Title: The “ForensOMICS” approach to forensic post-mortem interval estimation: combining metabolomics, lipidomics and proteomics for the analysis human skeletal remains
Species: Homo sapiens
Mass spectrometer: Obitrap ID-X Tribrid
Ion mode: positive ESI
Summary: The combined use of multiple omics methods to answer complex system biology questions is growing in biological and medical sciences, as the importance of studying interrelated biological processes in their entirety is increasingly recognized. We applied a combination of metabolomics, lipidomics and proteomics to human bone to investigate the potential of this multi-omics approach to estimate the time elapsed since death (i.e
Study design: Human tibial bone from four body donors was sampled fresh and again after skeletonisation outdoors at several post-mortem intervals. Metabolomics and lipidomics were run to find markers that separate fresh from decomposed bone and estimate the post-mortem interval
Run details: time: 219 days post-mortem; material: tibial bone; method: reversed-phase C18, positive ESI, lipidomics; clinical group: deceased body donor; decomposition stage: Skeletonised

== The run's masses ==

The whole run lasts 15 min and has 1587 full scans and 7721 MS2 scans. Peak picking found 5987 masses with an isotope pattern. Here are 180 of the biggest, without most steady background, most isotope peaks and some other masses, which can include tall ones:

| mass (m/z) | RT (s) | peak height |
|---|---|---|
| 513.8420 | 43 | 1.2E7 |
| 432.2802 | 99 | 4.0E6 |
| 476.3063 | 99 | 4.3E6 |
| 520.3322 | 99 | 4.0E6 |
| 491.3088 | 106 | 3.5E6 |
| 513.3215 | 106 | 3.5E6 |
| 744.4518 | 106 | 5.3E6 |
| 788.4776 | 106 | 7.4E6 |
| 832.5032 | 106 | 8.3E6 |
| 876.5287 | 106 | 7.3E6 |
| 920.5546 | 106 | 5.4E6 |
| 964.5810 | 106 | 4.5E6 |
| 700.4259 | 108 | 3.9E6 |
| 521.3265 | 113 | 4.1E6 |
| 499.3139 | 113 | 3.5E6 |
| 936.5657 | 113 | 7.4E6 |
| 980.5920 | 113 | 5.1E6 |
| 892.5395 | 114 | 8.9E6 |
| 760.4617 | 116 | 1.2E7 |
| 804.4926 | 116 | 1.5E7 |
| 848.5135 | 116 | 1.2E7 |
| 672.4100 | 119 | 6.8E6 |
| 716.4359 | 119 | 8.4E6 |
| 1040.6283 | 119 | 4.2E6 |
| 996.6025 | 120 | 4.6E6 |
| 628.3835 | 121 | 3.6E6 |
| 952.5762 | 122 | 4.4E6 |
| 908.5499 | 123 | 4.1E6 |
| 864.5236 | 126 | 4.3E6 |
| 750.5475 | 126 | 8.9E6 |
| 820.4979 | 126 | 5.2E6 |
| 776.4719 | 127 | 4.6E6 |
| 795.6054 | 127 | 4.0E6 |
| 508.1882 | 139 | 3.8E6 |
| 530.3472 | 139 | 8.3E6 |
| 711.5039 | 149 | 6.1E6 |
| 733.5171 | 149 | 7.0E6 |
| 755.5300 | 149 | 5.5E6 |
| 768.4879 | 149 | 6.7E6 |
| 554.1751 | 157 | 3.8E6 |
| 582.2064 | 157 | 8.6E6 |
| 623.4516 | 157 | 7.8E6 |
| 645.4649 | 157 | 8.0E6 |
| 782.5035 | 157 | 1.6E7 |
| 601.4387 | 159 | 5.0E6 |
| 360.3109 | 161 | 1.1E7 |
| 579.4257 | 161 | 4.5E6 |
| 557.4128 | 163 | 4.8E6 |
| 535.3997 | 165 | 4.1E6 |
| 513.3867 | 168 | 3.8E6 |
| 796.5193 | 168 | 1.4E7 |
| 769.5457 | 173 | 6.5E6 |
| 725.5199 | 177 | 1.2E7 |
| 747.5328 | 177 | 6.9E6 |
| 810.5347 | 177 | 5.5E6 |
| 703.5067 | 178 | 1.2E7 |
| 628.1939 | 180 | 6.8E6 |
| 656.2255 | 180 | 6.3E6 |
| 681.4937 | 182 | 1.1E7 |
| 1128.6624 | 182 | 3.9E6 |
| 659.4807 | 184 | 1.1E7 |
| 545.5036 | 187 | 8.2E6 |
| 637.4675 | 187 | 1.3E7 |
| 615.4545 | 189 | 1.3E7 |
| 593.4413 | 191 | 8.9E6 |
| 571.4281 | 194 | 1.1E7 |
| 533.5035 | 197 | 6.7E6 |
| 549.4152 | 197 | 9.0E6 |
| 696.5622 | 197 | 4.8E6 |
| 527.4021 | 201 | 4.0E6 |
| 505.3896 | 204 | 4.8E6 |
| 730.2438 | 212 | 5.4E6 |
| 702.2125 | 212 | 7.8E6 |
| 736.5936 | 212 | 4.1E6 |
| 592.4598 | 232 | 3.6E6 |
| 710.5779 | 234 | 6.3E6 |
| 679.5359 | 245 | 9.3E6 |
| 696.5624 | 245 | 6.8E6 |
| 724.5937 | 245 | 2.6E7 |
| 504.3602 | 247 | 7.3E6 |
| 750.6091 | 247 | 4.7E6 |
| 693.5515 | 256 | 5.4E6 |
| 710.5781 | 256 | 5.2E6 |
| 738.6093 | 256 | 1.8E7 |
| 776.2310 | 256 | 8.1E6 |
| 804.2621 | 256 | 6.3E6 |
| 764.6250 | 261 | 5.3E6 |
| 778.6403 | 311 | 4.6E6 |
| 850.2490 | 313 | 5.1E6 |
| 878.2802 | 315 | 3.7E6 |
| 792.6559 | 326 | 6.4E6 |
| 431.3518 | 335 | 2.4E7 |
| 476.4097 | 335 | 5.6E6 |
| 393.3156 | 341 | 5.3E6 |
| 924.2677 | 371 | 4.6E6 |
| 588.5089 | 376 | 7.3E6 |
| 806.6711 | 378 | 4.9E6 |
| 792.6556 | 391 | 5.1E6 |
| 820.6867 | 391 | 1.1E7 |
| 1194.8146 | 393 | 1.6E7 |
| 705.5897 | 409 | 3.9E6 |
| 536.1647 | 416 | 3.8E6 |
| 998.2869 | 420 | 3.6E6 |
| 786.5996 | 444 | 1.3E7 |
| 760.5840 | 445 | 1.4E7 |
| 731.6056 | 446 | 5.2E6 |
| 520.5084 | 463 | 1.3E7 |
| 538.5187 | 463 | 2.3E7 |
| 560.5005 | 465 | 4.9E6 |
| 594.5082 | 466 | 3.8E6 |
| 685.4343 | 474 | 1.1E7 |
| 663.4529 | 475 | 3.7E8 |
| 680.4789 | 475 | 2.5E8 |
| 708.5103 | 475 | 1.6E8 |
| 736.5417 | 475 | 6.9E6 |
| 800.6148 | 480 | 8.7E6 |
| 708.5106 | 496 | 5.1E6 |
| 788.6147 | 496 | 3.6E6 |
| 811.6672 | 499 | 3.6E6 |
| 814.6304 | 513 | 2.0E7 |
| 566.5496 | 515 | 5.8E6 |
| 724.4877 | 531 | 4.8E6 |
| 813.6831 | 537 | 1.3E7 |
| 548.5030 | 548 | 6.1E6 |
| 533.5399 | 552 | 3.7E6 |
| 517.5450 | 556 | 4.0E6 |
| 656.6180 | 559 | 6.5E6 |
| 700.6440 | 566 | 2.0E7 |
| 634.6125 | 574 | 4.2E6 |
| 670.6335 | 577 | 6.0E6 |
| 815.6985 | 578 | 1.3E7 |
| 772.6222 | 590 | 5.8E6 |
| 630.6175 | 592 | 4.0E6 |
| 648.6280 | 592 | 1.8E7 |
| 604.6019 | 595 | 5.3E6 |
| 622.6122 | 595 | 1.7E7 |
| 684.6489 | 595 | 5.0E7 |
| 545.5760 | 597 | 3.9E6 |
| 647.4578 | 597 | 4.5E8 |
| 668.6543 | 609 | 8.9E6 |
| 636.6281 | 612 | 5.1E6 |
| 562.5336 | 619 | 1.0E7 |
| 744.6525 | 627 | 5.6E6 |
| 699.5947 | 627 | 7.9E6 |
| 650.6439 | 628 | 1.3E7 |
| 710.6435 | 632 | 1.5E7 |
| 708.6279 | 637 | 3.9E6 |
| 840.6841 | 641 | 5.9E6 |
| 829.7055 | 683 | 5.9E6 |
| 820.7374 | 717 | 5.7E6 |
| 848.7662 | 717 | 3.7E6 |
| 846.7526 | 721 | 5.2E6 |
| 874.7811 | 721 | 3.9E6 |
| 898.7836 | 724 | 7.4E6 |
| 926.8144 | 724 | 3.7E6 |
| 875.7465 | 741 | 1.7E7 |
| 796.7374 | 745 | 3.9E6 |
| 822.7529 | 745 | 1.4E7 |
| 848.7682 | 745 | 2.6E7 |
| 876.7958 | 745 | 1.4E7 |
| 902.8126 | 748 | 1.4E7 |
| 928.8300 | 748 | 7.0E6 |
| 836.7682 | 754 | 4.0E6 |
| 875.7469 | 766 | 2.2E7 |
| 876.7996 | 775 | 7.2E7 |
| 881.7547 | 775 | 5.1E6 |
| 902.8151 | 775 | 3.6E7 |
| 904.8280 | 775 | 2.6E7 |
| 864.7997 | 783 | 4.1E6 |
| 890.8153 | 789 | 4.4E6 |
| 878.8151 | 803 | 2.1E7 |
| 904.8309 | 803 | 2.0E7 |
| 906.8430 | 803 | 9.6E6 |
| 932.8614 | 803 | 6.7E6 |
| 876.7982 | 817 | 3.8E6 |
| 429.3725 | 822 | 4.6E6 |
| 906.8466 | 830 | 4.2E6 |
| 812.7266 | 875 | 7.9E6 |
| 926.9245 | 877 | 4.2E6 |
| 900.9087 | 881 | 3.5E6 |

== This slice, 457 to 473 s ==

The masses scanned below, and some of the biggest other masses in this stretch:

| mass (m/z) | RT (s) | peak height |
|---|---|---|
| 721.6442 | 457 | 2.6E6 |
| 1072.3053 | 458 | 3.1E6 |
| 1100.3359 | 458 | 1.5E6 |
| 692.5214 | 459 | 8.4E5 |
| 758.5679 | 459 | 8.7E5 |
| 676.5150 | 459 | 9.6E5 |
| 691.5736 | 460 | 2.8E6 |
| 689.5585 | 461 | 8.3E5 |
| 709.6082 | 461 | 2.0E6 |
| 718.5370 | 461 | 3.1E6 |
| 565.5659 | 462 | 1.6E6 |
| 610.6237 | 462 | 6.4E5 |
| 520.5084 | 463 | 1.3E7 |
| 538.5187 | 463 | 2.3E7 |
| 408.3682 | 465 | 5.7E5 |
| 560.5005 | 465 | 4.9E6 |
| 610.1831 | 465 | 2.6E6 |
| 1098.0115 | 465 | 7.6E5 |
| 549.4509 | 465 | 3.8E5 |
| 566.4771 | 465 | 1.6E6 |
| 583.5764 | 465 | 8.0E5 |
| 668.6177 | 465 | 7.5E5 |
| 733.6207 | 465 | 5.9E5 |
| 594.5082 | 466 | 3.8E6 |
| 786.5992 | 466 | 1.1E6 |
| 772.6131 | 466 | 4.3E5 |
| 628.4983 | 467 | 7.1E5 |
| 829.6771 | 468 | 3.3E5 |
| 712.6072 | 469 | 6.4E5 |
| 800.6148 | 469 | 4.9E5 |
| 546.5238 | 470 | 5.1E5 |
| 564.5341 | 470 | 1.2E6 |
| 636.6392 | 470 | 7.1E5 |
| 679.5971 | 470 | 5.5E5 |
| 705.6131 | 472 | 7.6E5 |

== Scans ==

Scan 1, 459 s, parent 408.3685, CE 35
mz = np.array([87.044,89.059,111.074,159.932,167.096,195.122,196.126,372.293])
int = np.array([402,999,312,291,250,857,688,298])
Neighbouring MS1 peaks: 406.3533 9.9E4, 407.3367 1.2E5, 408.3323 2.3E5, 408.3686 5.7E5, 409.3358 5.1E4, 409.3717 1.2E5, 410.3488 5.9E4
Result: Best ion formula, uncertain: C22H50NO5+. A better scan would help confirm this. Confidence 0.73.
Ranked candidates for C22H46O5 [M+NH4]+: 2-[2-[2-(2-tetradecoxyethoxy)ethoxy]ethoxy]ethanol, CCCCCCCCCCCCCCOCCOCCOCCOCCO (0.26); not listed (0.74)
Peak formulas, by exact mass: 87.044 C4H7O2+; 195.122 C8H19O5+

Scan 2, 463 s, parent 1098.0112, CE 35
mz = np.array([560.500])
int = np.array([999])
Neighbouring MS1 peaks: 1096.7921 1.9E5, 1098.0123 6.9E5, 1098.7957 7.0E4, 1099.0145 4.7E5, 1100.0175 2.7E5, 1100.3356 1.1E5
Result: Ion formula C68H134N2NaO6+; adduct and structure open. This ion alone may not settle the call. Some main peaks are unassigned, so the spectrum may be mixed.

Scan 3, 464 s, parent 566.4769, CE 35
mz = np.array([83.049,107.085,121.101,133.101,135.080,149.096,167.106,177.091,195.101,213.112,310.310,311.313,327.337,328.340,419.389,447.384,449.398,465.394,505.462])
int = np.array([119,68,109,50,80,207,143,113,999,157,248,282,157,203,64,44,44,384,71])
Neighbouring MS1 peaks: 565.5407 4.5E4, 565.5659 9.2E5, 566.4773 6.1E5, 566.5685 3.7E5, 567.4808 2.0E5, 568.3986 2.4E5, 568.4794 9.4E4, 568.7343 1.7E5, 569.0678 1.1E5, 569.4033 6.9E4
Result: Best ion formula, uncertain: C34H64NO5+. Confidence 0.71.
Peak formulas, by exact mass: 83.049 C5H7O+; 107.085 C8H11+; 121.101 C9H13+; 135.080 C9H11O+; 149.096 C10H13O+; 167.106 C10H15O2+; 177.091 C11H13O2+; 195.101 C11H15O3+; 213.112 C11H17O4+; 310.310 C20H40NO+; 447.384 C29H51O3+; 449.398 C29H53O3+; 465.394 C29H53O4+; 505.462 C33H61O3+

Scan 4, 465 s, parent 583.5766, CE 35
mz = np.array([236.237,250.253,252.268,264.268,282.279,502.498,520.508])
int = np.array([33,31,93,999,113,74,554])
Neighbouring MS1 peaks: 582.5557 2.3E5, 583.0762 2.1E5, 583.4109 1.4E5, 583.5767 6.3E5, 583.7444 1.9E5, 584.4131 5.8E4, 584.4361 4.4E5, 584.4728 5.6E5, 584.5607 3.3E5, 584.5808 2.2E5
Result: A weak lead: Cer 36:1;O2, C36H71NO3, [M+NH4]+. Confidence 0.62.
Peak formulas, by exact mass: 252.268 C17H34N+; 264.268 C18H34N+; 282.279 C18H36NO+; 502.498 C34H64NO+; 520.508 C34H66NO2+

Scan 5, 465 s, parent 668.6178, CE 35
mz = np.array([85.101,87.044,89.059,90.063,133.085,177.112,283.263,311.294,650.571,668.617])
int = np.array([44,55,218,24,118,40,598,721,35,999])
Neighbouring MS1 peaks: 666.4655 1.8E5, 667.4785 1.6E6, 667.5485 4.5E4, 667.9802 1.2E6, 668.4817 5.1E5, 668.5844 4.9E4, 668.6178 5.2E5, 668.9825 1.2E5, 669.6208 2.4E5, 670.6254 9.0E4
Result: Best ion formula, uncertain: C41H82NO5+. Confidence 0.78. The spectrum may be mixed.
Peak formulas, by exact mass: 85.101 C6H13+; 87.044 C4H7O2+; 283.263 C18H35O2+; 311.294 C20H39O2+; 668.617 precursor

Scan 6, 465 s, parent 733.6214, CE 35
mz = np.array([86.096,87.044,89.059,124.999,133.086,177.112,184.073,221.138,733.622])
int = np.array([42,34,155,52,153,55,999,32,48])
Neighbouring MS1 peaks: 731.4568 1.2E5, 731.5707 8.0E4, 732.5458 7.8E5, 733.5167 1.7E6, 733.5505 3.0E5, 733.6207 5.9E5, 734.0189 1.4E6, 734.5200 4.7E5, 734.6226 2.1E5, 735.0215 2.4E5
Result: Ion C41H86N2O6P+, likely [M+H]+ of C41H85N2O6P; structure open. Confidence 0.87. Class: Sphingolipids. The spectrum may be mixed.
Peak formulas, by exact mass: 86.096 C5H12N+; 124.999 C2H6O4P+; 184.073 C5H15NO4P+; 733.622 precursor

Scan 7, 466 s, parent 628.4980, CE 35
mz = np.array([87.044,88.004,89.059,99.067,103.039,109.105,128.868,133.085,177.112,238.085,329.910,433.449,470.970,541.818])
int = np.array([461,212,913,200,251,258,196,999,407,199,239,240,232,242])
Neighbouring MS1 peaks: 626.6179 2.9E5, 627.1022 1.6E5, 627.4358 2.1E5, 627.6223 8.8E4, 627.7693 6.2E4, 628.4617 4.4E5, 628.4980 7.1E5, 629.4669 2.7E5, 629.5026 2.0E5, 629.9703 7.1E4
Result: Best ion formula, uncertain: C32H70NO10+. Confidence 0.71.
Peak formulas, by exact mass: 87.044 C4H7O2+; 89.059 C4H9O2+; 103.039 C4H7O3+; 177.112 C8H17O4+

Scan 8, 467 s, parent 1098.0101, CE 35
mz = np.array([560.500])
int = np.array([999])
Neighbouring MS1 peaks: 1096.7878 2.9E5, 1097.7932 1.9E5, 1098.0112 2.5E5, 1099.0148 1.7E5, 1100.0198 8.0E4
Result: Ion formula C68H134N2NaO6+; adduct and structure open. This ion alone may not settle the call. Some main peaks are unassigned, so the spectrum may be mixed.

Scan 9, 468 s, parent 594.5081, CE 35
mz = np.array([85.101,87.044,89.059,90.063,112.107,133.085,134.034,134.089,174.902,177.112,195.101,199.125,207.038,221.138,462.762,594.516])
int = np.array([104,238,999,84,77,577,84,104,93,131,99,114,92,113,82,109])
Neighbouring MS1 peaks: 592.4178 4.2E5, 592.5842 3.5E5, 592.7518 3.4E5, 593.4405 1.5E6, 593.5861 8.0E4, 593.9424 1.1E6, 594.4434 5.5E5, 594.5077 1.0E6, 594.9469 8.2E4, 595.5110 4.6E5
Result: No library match. Formula: undetermined. By mass alone: 89.059 C4H9O2+, 87.044 C4H7O2+, 85.101 C6H13+. The spectrum may be mixed.

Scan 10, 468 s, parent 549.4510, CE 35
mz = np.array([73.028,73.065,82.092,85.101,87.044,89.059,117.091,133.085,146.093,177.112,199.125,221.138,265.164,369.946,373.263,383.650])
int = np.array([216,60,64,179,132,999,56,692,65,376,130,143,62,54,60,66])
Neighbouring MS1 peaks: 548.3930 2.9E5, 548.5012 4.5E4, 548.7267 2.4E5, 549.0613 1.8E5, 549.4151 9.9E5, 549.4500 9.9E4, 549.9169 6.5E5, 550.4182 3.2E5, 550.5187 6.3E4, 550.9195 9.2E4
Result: Best ion formula, uncertain: C34H61O5+. This ion alone may not settle the call. Confidence 0.69. The spectrum may be mixed.
Peak formulas, by exact mass: 73.028 C3H5O2+; 73.065 C4H9O+; 85.101 C6H13+; 87.044 C4H7O2+; 117.091 C6H13O2+

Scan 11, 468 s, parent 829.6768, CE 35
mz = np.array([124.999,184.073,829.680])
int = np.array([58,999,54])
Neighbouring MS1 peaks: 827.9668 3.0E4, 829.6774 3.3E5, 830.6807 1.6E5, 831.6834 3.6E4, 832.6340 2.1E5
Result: Ion C47H94N2O7P+, likely [M+H]+ of C47H93N2O7P; structure open. Confidence 0.72.
Peak formulas, by exact mass: 124.999 C2H6O4P+; 184.073 C5H15NO4P+; 829.680 precursor

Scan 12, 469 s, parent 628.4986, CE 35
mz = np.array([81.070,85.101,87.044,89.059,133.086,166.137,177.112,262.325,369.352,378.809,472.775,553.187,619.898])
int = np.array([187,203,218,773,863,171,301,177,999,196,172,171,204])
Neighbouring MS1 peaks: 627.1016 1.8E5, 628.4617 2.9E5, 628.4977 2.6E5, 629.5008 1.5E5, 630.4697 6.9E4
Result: Ion C32H70NO10+, likely [M+NH4]+ of C32H66O10; structure open. Confidence 0.71. The spectrum may be mixed.
Ranked candidates for C32H66O10 [M+NH4]+: CCCCCCCCCCCCCCOCCOCCOCCOCCOCCOCCOCCOCCOCCO (0.39); not listed (0.61)
Peak formulas, by exact mass: 81.070 C6H9+; 85.101 C6H13+; 87.044 C4H7O2+; 89.059 C4H9O2+; 177.112 C8H17O4+

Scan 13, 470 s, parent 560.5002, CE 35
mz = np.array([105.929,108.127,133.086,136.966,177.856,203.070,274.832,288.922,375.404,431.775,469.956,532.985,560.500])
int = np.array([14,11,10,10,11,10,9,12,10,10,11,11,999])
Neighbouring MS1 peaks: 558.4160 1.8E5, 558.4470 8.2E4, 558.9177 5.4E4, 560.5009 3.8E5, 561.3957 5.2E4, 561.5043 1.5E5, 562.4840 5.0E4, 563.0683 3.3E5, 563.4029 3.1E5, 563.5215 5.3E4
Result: Ion formula C34H67NNaO3+; adduct and structure open. This ion alone may not settle the call.

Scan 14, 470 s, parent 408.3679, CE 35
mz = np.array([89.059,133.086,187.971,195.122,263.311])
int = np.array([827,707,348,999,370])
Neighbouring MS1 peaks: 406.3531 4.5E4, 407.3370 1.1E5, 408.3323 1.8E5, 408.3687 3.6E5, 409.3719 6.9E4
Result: Ion C22H50NO5+, likely [M+NH4]+ of C22H46O5; structure open. Confidence 0.75.
Ranked candidates for C22H46O5 [M+NH4]+: 2-[2-[2-(2-tetradecoxyethoxy)ethoxy]ethoxy]ethanol, CCCCCCCCCCCCCCOCCOCCOCCOCCO (0.42); not listed (0.58)
Peak formulas, by exact mass: 195.122 C8H19O5+

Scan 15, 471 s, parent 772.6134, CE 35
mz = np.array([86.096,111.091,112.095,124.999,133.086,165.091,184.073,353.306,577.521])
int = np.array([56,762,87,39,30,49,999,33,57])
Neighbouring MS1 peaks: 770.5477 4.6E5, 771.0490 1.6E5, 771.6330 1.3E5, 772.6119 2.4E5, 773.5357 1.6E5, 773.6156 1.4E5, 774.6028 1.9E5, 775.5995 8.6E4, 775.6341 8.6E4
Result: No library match. Formula: undetermined. By mass alone: 111.091 C6H11N2+, 86.096 C5H12N+.

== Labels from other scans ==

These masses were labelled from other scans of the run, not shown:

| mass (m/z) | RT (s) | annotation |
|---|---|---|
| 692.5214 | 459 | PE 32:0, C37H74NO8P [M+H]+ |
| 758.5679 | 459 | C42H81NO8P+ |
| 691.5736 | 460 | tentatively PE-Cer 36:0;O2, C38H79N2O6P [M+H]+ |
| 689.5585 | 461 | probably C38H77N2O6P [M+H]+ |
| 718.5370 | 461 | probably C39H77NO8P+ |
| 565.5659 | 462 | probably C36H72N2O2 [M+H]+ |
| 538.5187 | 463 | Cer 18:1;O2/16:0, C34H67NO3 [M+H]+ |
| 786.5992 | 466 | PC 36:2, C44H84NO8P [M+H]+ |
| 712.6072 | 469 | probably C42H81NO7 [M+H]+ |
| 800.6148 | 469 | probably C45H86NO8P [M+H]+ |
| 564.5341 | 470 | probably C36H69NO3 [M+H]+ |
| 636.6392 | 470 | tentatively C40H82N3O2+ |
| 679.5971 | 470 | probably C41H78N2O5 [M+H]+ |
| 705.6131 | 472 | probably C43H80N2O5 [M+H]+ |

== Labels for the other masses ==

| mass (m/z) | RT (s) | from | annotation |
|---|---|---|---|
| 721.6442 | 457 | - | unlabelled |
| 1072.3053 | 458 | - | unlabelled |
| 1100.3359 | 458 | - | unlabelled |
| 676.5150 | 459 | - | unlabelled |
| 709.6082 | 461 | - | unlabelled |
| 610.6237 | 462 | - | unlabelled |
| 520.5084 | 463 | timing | probably [M+H-H2O]+ of the molecule that gives 538.5187 (Cer 18:1;O2/16:0) |
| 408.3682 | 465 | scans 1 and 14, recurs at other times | probably C22H46O5 [M+NH4]+ (perhaps background, or a peak's tail) |
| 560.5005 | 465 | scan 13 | probably C34H67NNaO3+ |
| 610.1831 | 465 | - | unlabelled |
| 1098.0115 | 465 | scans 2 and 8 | probably C68H134N2NaO6+ (the spectrum may be mixed) |
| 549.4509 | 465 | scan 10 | tentatively C34H61O5+ (the spectrum may be mixed) |
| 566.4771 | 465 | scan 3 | tentatively C34H64NO5+ |
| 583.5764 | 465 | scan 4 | tentatively Cer 36:1;O2, C36H71NO3 [M+NH4]+ |
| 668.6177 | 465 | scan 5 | tentatively C41H82NO5+ (the spectrum may be mixed) |
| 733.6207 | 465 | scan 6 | probably C41H85N2O6P [M+H]+ (the spectrum may be mixed) |
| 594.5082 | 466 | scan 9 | unlabelled |
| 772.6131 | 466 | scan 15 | unlabelled |
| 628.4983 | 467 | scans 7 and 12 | probably C32H66O10 [M+NH4]+ (the spectrum may be mixed) |
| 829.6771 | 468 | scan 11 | probably C47H93N2O7P [M+H]+ |
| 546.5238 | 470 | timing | probably [M+H-H2O]+ of the molecule that gives 564.5341 (C36H69NO3) |

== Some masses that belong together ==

- At 463 s, 2 masses probably come from one molecule, Cer 18:1;O2/16:0 (C34H67NO3): 538.5187 [M+H]+ and 520.5084 [M+H-H2O]+.
- At 470 s, 2 masses probably come from one molecule, C36H69NO3: 564.5341 [M+H]+ and 546.5238 [M+H-H2O]+.